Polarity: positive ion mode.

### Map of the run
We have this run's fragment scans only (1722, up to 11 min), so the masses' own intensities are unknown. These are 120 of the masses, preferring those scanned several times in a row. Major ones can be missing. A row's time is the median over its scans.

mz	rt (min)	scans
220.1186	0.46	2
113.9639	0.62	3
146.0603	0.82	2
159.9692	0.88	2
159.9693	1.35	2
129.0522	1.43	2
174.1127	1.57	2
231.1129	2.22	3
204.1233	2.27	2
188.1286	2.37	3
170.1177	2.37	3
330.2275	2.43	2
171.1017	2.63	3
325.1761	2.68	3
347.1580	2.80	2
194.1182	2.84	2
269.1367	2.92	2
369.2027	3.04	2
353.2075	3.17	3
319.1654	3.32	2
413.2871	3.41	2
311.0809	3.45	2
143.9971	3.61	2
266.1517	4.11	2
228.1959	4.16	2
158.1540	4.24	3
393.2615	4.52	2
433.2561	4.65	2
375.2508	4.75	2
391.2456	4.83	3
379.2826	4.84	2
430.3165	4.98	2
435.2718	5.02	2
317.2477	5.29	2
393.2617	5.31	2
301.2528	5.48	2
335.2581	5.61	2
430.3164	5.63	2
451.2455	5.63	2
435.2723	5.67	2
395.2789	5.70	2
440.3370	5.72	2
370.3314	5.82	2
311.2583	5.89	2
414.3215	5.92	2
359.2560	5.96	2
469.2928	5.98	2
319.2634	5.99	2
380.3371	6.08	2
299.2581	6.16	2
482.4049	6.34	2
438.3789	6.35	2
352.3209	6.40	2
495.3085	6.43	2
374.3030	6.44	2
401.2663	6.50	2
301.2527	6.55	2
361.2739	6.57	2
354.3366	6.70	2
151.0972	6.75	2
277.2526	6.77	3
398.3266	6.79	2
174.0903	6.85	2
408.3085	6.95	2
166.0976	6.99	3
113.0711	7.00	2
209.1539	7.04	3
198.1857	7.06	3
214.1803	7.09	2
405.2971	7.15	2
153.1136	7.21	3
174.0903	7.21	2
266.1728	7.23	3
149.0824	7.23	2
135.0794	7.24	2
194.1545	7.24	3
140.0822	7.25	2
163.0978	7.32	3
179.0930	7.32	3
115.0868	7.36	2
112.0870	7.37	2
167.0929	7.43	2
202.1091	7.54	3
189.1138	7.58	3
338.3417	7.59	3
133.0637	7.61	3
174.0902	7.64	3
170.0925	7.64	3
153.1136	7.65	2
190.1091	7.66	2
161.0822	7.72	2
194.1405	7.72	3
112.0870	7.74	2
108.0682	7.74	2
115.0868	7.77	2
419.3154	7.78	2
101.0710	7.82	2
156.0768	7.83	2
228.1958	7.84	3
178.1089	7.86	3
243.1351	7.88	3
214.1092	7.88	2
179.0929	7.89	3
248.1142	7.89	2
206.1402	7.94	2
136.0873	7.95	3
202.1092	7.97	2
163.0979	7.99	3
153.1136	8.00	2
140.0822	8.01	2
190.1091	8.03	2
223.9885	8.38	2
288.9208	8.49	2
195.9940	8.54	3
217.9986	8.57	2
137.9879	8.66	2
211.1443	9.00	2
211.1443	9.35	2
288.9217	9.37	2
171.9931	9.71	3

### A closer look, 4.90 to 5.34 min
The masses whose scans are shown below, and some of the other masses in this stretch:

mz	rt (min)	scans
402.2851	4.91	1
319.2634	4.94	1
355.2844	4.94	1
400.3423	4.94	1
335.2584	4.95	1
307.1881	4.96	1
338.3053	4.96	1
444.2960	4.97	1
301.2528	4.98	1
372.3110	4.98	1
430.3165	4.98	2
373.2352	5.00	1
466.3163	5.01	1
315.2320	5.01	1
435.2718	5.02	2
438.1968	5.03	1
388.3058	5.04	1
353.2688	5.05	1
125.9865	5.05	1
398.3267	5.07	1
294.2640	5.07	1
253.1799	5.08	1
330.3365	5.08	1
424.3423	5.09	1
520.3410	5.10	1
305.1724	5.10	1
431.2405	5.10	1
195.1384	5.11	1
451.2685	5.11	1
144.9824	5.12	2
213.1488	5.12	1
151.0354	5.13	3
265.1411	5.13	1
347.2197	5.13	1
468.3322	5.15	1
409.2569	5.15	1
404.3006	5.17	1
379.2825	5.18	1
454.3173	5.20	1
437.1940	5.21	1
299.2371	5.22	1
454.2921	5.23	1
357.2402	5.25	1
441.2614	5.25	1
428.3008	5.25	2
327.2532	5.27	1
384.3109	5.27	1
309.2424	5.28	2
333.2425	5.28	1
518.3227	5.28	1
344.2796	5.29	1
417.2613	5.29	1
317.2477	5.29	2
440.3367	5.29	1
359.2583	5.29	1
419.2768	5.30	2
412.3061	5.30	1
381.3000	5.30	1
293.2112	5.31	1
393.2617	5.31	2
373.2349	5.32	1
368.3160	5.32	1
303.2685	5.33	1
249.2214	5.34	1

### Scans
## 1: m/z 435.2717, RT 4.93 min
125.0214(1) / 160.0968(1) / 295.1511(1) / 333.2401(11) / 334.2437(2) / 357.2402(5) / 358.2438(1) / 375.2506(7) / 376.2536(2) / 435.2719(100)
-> Likely formula C23H40O6 ([M+Na]+, ion C23H40NaO6+).
Peaks: 125.0214: C4H6NaO3+; 295.1511: C14H24NaO5+; 333.2401: C19H34NaO3+; 357.2402: C21H34NaO3+ loss of C2H6O3; 375.2506: C21H36NaO4+ loss of C2H4O2; 435.2719: C23H40NaO6+ precursor

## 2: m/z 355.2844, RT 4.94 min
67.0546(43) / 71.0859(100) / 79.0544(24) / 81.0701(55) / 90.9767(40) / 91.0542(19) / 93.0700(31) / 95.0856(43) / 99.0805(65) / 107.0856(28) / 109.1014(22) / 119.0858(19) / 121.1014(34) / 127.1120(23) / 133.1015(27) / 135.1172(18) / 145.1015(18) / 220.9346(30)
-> A weak lead: MG 18:2, C21H38O4, [M+H]+.
Peaks: 67.0546: C5H7+; 71.0859: C5H11+; 79.0544: C6H7+; 81.0701: C6H9+; 91.0542: C7H7+; 93.0700: C7H9+; 95.0856: C7H11+; 99.0805: C6H11O+; 107.0856: C8H11+; 109.1014: C8H13+; 119.0858: C9H11+; 121.1014: C9H13+; 127.1120: C8H15O+; 133.1015: C10H13+; 135.1172: C10H15+; 145.1015: C11H13+

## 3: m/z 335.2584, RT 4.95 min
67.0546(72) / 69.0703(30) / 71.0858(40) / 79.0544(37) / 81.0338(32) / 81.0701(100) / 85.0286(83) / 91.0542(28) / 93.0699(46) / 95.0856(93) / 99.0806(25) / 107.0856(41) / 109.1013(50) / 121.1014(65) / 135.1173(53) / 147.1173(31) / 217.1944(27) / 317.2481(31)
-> The ion is C21H35O3+.
Peaks: 67.0546: C5H7+; 69.0703: C5H9+; 71.0858: C5H11+; 79.0544: C6H7+; 81.0338: C5H5O+; 81.0701: C6H9+; 85.0286: C4H5O2+; 91.0542: C7H7+; 93.0699: C7H9+; 95.0856: C7H11+; 99.0806: C6H11O+; 107.0856: C8H11+; 109.1013: C8H13+; 121.1014: C9H13+; 135.1173: C10H15+; 147.1173: C11H15+; 317.2481: C21H33O2+ loss of H2O

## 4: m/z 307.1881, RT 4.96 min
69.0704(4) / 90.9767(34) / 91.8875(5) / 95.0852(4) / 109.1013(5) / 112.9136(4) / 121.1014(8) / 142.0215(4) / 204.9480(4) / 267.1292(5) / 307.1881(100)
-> Tentative composition C16H28NaO4+. Another ion of the same compound would help confirm this.

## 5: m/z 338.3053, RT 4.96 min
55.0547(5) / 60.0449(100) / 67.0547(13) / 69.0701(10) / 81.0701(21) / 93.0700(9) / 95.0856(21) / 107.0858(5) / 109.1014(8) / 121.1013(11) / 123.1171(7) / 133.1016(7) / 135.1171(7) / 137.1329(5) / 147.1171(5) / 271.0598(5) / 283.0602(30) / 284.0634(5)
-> The ion is C21H40NO2+.
Peaks: 55.0547: C4H7+; 60.0449: C2H6NO+; 67.0547: C5H7+; 69.0701: C5H9+; 81.0701: C6H9+; 93.0700: C7H9+; 95.0856: C7H11+; 107.0858: C8H11+; 109.1014: C8H13+; 121.1013: C9H13+; 123.1171: C9H15+; 133.1016: C10H13+; 135.1171: C10H15+; 137.1329: C10H17+; 147.1171: C11H15+

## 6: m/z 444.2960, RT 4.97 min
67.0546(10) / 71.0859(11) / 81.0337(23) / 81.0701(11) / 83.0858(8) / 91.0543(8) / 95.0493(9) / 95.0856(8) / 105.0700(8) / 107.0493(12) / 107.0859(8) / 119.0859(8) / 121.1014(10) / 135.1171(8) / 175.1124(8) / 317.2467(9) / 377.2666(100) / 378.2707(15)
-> Tentative composition C23H42NO7+. This spectrum alone may not be enough to confirm it.

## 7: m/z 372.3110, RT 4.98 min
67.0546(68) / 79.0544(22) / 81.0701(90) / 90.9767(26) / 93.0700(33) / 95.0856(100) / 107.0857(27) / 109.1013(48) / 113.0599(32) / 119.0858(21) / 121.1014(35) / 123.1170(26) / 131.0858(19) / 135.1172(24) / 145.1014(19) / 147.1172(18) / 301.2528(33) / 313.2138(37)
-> Appears at about the same time as scan 2, and together they fit one molecule, C21H38O4, as [M+H]+ there and [M+NH4]+ here. The ion is then C21H42NO4+.
Peaks: 67.0546: C5H7+; 79.0544: C6H7+; 81.0701: C6H9+; 93.0700: C7H9+; 95.0856: C7H11+; 107.0857: C8H11+; 109.1013: C8H13+; 113.0599: C6H9O2+; 119.0858: C9H11+; 121.1014: C9H13+; 123.1170: C9H15+; 131.0858: C10H11+; 135.1172: C10H15+; 145.1014: C11H13+; 147.1172: C11H15+; 301.2528: C21H33O+

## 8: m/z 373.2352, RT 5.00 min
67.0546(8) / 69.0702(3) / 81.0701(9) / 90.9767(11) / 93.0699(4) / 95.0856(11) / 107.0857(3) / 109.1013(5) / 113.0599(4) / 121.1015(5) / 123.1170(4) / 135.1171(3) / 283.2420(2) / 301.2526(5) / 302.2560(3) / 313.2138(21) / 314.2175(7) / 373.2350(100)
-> Likely formula C21H34O4 ([M+Na]+, ion C21H34NaO4+).
Peaks: 67.0546: C5H7+; 69.0702: C5H9+; 81.0701: C6H9+; 93.0699: C7H9+; 95.0856: C7H11+; 107.0857: C8H11+; 109.1013: C8H13+; 113.0599: C6H9O2+; 121.1015: C9H13+; 123.1170: C9H15+; 135.1171: C10H15+; 313.2138: C19H30NaO2+ loss of C2H4O2; 373.2350: C21H34NaO4+ precursor

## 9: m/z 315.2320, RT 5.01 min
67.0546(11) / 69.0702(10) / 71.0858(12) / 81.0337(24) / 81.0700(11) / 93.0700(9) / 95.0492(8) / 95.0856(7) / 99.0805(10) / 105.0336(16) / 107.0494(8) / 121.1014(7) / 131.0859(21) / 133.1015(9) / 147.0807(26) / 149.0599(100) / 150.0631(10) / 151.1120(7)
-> The ion is C21H31O2+.
Peaks: 67.0546: C5H7+; 69.0702: C5H9+; 71.0858: C5H11+; 81.0337: C5H5O+; 81.0700: C6H9+; 93.0700: C7H9+; 95.0492: C6H7O+; 95.0856: C7H11+; 99.0805: C6H11O+; 105.0336: C7H5O+; 107.0494: C7H7O+; 121.1014: C9H13+; 131.0859: C10H11+; 133.1015: C10H13+; 147.0807: C10H11O+; 149.0599: C9H9O2+; 151.1120: C10H15O+

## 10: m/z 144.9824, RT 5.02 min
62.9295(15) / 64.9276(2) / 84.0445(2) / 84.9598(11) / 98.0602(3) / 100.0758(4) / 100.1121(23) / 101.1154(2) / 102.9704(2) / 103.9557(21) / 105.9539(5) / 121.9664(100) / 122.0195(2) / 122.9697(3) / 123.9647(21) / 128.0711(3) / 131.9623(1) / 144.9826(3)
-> Reads as inorganic or metal-containing ion.

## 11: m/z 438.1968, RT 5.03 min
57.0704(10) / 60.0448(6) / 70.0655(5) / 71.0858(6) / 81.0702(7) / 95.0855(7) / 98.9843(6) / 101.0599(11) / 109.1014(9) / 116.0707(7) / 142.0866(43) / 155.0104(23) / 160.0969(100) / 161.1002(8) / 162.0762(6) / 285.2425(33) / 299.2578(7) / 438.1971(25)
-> Tentative composition C24H30NaO6+. The selected precursor is its M+1 isotope peak.

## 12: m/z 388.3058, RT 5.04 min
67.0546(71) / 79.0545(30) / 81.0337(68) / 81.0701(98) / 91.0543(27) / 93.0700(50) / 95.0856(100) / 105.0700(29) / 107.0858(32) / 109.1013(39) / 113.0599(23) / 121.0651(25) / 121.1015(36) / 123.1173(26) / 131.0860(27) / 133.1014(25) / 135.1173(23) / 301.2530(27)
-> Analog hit: MG 18:3 | [M+NH4]+ | delta +18.0106 | +H2O. That gives C21H42NO5+. The link is tentative.
Peaks: 79.0545: C6H7+; 81.0701: C6H9+; 91.0543: C7H7+; 93.0700: C7H9+; 95.0856: C7H11+; 105.0700: C8H9+; 107.0858: C8H11+; 109.1013: C8H13+; 121.0651: C8H9O+; 121.1015: C9H13+; 123.1173: C9H15+; 131.0860: C10H11+; 133.1014: C10H13+; 135.1173: C10H15+

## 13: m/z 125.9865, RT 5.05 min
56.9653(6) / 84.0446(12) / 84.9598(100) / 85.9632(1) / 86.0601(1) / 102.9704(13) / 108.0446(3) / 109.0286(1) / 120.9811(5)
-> Likely calcium adduct ion: CaC3H4NO2+.

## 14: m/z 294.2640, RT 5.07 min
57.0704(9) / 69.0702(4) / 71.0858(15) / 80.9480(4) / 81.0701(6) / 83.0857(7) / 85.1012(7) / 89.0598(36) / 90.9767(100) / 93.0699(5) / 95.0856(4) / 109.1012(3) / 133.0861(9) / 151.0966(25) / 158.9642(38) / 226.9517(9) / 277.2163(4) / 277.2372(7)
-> Likely formula C15H32O4 ([M+NH4]+, ion C15H36NO4+). Much of the strong signal is not assigned to this ion.

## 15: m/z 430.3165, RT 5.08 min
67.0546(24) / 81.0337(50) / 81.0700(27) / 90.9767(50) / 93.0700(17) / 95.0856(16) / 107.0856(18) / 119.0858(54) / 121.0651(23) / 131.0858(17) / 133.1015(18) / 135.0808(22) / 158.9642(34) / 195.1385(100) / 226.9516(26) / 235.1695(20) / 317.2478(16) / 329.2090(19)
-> Appears at about the same time as scan 1, and together they fit one molecule, C23H40O6, as [M+Na]+ there and [M+NH4]+ here. So this ion is probably C23H44NO6+.
Peaks: 67.0546: C5H7+; 81.0337: C5H5O+; 81.0700: C6H9+; 93.0700: C7H9+; 95.0856: C7H11+; 107.0856: C8H11+; 119.0858: C9H11+; 121.0651: C8H9O+; 131.0858: C10H11+; 133.1015: C10H13+; 135.0808: C9H11O+; 195.1385: C12H19O2+; 235.1695: C15H23O2+; 317.2478: C21H33O2+

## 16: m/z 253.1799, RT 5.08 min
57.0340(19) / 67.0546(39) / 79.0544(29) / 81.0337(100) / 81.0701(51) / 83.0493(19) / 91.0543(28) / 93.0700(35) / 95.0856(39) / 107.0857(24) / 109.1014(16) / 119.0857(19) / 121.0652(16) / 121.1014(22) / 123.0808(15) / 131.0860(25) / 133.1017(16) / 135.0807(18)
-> The ion is C15H25O3+.
Peaks: 57.0340: C3H5O+; 67.0546: C5H7+; 79.0544: C6H7+; 81.0337: C5H5O+; 81.0701: C6H9+; 83.0493: C5H7O+; 91.0543: C7H7+; 93.0700: C7H9+; 95.0856: C7H11+; 107.0857: C8H11+; 109.1014: C8H13+; 119.0857: C9H11+; 121.0652: C8H9O+; 121.1014: C9H13+; 123.0808: C8H11O+; 131.0860: C10H11+; 133.1017: C10H13+; 135.0807: C9H11O+

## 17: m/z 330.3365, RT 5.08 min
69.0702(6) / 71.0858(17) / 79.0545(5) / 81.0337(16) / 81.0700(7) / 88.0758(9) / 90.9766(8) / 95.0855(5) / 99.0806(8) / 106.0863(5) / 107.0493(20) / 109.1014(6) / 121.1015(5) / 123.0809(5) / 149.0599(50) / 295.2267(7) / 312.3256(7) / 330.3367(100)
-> Likely formula C20H40O2 ([M+NH4]+, ion C20H44NO2+).

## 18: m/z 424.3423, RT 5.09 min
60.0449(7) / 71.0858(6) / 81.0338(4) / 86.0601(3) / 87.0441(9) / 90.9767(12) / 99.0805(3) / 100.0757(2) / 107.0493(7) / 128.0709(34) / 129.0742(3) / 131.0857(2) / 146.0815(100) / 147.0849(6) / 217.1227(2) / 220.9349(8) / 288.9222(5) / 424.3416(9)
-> Tentative composition C25H46NO4+.
Peaks: 60.0449: C2H6NO+; 71.0858: C5H11+; 81.0338: C5H5O+; 87.0441: C4H7O2+; 107.0493: C7H7O+; 128.0709: C6H10NO2+; 146.0815: C6H12NO3+; 424.3416: C25H46NO4+ precursor

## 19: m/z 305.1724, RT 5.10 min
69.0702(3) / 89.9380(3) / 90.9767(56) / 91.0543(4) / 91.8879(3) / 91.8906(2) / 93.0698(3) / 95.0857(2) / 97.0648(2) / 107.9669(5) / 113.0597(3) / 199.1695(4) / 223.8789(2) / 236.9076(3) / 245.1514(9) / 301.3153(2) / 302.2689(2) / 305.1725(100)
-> Tentative composition C16H26NaO4+. Another ion of the same compound would help confirm this.

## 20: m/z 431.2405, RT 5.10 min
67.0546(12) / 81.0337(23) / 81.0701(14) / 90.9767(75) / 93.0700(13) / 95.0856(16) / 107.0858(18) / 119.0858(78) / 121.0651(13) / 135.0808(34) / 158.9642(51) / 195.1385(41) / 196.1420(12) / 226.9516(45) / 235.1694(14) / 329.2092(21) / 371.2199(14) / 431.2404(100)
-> Tentative composition C23H36NaO6+.
Peaks: 67.0546: C5H7+; 81.0337: C5H5O+; 81.0701: C6H9+; 93.0700: C7H9+; 95.0856: C7H11+; 107.0858: C8H11+; 119.0858: C9H11+; 121.0651: C8H9O+; 135.0808: C9H11O+; 195.1385: C12H19O2+; 235.1694: C15H23O2+; 329.2092: C19H30NaO3+; 371.2199: C21H32NaO4+ loss of C2H4O2; 431.2404: C23H36NaO6+ precursor

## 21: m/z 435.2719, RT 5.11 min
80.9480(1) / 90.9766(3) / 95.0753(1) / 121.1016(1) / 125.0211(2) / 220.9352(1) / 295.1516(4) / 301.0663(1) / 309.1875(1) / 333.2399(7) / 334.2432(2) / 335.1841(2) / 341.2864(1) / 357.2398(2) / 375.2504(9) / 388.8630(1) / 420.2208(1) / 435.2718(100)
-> Tentative composition C23H40NaO6+.
Peaks: 121.1016: C9H13+; 125.0211: C4H6NaO3+; 295.1516: C14H24NaO5+; 333.2399: C19H34NaO3+; 335.1841: C17H28NaO5+; 357.2398: C21H34NaO3+ loss of C2H6O3; 375.2504: C21H36NaO4+ loss of C2H4O2; 435.2718: C23H40NaO6+ precursor
Ranked candidates for C23H40O6 [M+Na]+: COC1CCC(C)(OC(C)=O)C2OC(CC1(C)O)C1C2C(C(C)C)CCC1(C)O 0.12; hirsutalin P, COC1CCC(C)(O)C2OC(CC1(C)O)C1C2C(C(C)C)CCC1(C)OC(C)=O 0.09; not listed 0.79

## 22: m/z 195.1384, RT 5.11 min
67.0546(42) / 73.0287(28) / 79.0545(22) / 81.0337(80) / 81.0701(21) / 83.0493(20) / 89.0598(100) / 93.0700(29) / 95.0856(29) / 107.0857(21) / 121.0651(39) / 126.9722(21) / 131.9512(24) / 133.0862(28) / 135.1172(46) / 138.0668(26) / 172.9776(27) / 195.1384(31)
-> Likely formula C12H18O2 ([M+H]+, ion C12H19O2+).
Peaks: 67.0546: C5H7+; 73.0287: C3H5O2+; 79.0545: C6H7+; 81.0337: C5H5O+; 81.0701: C6H9+; 83.0493: C5H7O+; 93.0700: C7H9+; 95.0856: C7H11+; 107.0857: C8H11+ loss of C4H8O2; 121.0651: C8H9O+ loss of C4H10O; 135.1172: C10H15+ loss of C2H4O2; 138.0668: C8H10O2+•; 195.1384: C12H19O2+ precursor

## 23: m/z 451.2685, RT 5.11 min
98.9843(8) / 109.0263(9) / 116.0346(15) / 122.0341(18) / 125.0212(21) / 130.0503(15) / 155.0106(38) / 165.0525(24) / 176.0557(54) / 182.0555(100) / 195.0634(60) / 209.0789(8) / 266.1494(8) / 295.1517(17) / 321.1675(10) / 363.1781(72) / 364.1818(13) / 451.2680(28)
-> Low-mass fragments fit 130.0503 C5H8NO3+, 116.0346 C4H6NO3+. No formula scored well. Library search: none.

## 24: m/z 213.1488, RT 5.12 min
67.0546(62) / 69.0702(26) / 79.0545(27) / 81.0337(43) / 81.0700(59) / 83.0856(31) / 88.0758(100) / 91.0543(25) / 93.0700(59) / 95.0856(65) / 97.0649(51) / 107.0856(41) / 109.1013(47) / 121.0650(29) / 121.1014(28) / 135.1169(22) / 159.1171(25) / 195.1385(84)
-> Losses from the precursor: H2O to 195.1385, 3 H2O to 159.1171. Low-mass fragments fit 135.1169 C10H15+, 121.1014 C9H13+, 109.1013 C8H13+, 107.0856 C8H11+, 97.0649 C6H9O+, 95.0856 C7H11+, 93.0700 C7H9+, 83.0856 C6H11+, 81.0700 C6H9+, 81.0337 C5H5O+, 79.0545 C6H7+, 69.0702 C5H9+, 67.0546 C5H7+. No formula scored well. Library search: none.

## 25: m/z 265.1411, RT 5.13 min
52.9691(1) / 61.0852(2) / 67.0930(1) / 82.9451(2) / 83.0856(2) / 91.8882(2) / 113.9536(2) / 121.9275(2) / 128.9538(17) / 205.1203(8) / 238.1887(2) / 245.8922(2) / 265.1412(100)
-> Losses from the precursor: C2H4O2 to 205.1203. Low-mass fragments fit 83.0856 C6H11+. No formula scored well. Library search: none.

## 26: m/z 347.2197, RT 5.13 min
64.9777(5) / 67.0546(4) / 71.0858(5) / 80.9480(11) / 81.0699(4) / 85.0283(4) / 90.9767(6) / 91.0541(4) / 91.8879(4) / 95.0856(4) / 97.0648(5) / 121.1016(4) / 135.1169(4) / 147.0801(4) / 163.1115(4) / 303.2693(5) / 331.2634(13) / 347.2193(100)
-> Tentative composition C19H32NaO4+. Another ion of the same compound would help confirm this.
Peaks: 67.0546: C5H7+; 71.0858: C5H11+; 81.0699: C6H9+; 85.0283: C4H5O2+; 91.0541: C7H7+; 95.0856: C7H11+; 97.0648: C6H9O+; 121.1016: C9H13+; 135.1169: C10H15+; 147.0801: C10H11O+; 163.1115: C11H15O+; 347.2193: C19H32NaO4+ precursor

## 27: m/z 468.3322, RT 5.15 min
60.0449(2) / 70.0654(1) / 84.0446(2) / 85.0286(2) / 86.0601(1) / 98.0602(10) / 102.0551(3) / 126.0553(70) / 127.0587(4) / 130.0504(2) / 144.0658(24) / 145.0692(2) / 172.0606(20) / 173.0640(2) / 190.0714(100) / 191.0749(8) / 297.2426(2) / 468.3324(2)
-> Tentative composition C26H46NO6+. Another ion of the same compound would help confirm this.
Peaks: 98.0602: C5H8NO+; 126.0553: C6H8NO2+; 144.0658: C6H10NO3+; 172.0606: C7H10NO4+; 190.0714: C7H12NO5+; 468.3324: C26H46NO6+ precursor

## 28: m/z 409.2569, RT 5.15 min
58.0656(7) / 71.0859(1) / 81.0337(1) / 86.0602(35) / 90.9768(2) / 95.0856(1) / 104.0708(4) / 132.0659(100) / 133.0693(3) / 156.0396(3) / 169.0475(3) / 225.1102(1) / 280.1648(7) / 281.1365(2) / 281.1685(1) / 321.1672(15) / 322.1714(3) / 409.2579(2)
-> The ion is C21H38NaO6+. Another ion of the same compound would help confirm this. Much of the strong signal is not assigned to this ion.

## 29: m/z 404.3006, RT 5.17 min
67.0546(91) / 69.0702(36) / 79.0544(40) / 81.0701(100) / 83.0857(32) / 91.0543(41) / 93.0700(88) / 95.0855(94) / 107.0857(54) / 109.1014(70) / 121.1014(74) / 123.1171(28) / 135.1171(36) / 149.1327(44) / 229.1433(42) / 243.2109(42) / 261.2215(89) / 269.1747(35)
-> Likely formula C21H38O6 ([M+NH4]+, ion C21H42NO6+).
Peaks: 67.0546: C5H7+; 69.0702: C5H9+; 79.0544: C6H7+; 81.0701: C6H9+; 83.0857: C6H11+; 91.0543: C7H7+; 93.0700: C7H9+; 95.0855: C7H11+; 107.0857: C8H11+; 109.1014: C8H13+; 121.1014: C9H13+; 123.1171: C9H15+; 135.1171: C10H15+; 149.1327: C11H17+; 229.1433: C12H21O4+; 243.2109: C18H27+; 261.2215: C18H29O+

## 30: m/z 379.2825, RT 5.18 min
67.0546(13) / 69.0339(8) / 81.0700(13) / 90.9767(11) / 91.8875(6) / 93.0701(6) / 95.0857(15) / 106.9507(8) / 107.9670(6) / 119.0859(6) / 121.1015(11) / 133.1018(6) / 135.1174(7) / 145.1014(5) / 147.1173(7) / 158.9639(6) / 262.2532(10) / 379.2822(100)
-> Likely the lipid MG 18:1 (C21H40O4, [M+Na]+). Another ion of the same compound would help confirm this.
Peaks: 67.0546: C5H7+; 69.0339: C4H5O+; 81.0700: C6H9+; 93.0701: C7H9+; 95.0857: C7H11+; 119.0859: C9H11+; 121.1015: C9H13+; 133.1018: C10H13+; 135.1174: C10H15+; 145.1014: C11H13+; 147.1173: C11H15+; 379.2822: C21H40NaO4+ precursor

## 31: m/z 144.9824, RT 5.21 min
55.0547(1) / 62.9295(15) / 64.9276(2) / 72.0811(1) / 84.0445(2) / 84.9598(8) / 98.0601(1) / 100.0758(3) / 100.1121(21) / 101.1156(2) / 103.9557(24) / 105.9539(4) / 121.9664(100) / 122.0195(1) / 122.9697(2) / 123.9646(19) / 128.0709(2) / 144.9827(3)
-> Reads as inorganic or metal-containing ion.

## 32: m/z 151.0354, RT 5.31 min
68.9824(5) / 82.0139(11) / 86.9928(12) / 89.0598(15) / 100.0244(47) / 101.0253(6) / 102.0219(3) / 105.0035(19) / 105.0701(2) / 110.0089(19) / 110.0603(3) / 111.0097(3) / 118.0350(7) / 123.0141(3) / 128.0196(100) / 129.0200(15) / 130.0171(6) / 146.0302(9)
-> Likely magnesium adduct ion: MgC5H7N2O2+.

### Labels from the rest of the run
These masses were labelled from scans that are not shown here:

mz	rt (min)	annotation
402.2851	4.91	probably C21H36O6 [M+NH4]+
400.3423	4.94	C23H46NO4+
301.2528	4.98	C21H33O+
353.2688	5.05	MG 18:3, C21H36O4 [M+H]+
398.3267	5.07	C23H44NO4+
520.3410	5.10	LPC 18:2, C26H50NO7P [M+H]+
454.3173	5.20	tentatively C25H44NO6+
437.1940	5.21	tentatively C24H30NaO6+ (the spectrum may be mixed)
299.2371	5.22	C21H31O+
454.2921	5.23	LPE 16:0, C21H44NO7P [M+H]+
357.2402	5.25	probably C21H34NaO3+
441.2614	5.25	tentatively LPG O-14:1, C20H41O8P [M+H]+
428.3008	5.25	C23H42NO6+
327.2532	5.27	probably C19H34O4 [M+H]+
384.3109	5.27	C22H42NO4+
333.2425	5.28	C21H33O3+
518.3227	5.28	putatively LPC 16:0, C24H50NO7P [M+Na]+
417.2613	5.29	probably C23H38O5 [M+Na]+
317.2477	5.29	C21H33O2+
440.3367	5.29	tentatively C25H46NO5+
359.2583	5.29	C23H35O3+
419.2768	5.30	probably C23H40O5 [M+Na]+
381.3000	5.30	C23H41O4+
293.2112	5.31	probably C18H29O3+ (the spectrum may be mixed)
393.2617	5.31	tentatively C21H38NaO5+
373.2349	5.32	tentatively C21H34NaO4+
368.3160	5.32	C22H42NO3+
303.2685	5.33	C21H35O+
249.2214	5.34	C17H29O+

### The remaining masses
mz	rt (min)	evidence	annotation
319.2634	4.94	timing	probably [M+H-2H2O]+ of the molecule that gives 355.2844 (tentatively MG 18:2)
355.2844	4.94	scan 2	tentatively MG 18:2, C21H38O4 [M+H]+
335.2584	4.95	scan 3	C21H35O3+
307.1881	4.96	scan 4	tentatively C16H28NaO4+
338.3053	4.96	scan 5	C21H40NO2+
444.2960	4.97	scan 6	tentatively C23H42NO7+
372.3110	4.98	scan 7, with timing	probably [M+NH4]+ of the molecule that gives 355.2844 (tentatively MG 18:2)
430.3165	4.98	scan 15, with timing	probably [M+NH4]+ of the molecule that gives 435.2718 (C23H40O6)
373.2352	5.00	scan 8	probably C21H34O4 [M+Na]+
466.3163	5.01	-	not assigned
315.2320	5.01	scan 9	C21H31O2+
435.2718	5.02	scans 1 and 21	probably C23H40O6 [M+Na]+
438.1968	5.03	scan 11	perhaps an isotope peak of C24H30NaO6+
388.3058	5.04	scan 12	C21H42NO5+
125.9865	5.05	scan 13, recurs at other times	probably a calcium adduct ion (perhaps background, or a peak's tail)
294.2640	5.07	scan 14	probably C15H32O4 [M+NH4]+ (the spectrum may be mixed)
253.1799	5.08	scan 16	C15H25O3+
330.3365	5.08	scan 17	probably C20H40O2 [M+NH4]+
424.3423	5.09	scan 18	tentatively C25H46NO4+
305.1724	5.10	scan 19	tentatively C16H26NaO4+
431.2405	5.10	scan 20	tentatively C23H36NaO6+
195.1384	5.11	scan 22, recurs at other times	probably C12H18O2 [M+H]+ (perhaps background, or a peak's tail)
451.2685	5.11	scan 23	not assigned
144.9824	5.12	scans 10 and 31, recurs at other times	probably an inorganic or metal-containing ion (perhaps background, or a peak's tail)
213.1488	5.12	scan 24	not assigned
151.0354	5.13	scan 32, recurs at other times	probably a magnesium adduct ion (perhaps background, or a peak's tail)
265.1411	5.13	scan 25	not assigned
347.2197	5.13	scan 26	tentatively C19H32NaO4+
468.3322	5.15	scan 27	tentatively C26H46NO6+
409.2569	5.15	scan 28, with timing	probably [M+Na]+ of the molecule that gives 404.3006 (C21H38O6)
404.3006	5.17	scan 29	probably C21H38O6 [M+NH4]+
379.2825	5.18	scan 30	likely MG 18:1, C21H40O4 [M+Na]+
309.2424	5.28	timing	probably [M+H-H2O]+ of the molecule that gives 327.2532 (C19H34O4)
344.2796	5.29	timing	probably [M+NH4]+ of the molecule that gives 327.2532 (C19H34O4)
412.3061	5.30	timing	probably [M+NH4]+ of the molecule that gives 417.2613 (C23H38O5)

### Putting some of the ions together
- At 4.94 min, 3 masses probably come from one molecule, tentatively MG 18:2 (C21H38O4): 355.2844 [M+H]+, 372.3110 [M+NH4]+ and 319.2634 [M+H-2H2O]+.
- At 5.02 min, 2 masses probably come from one molecule, C23H40O6: 435.2718 [M+Na]+ and 430.3165 [M+NH4]+.
- At 5.17 min, 2 masses probably come from one molecule, C21H38O6: 404.3006 [M+NH4]+ and 409.2569 [M+Na]+.
- At 5.27 min, 3 masses probably come from one molecule, C19H34O4: 327.2532 [M+H]+, 344.2796 [M+NH4]+ and 309.2424 [M+H-H2O]+.
- At 5.29 min, 2 masses probably come from one molecule, C23H38O5: 417.2613 [M+Na]+ and 412.3061 [M+NH4]+.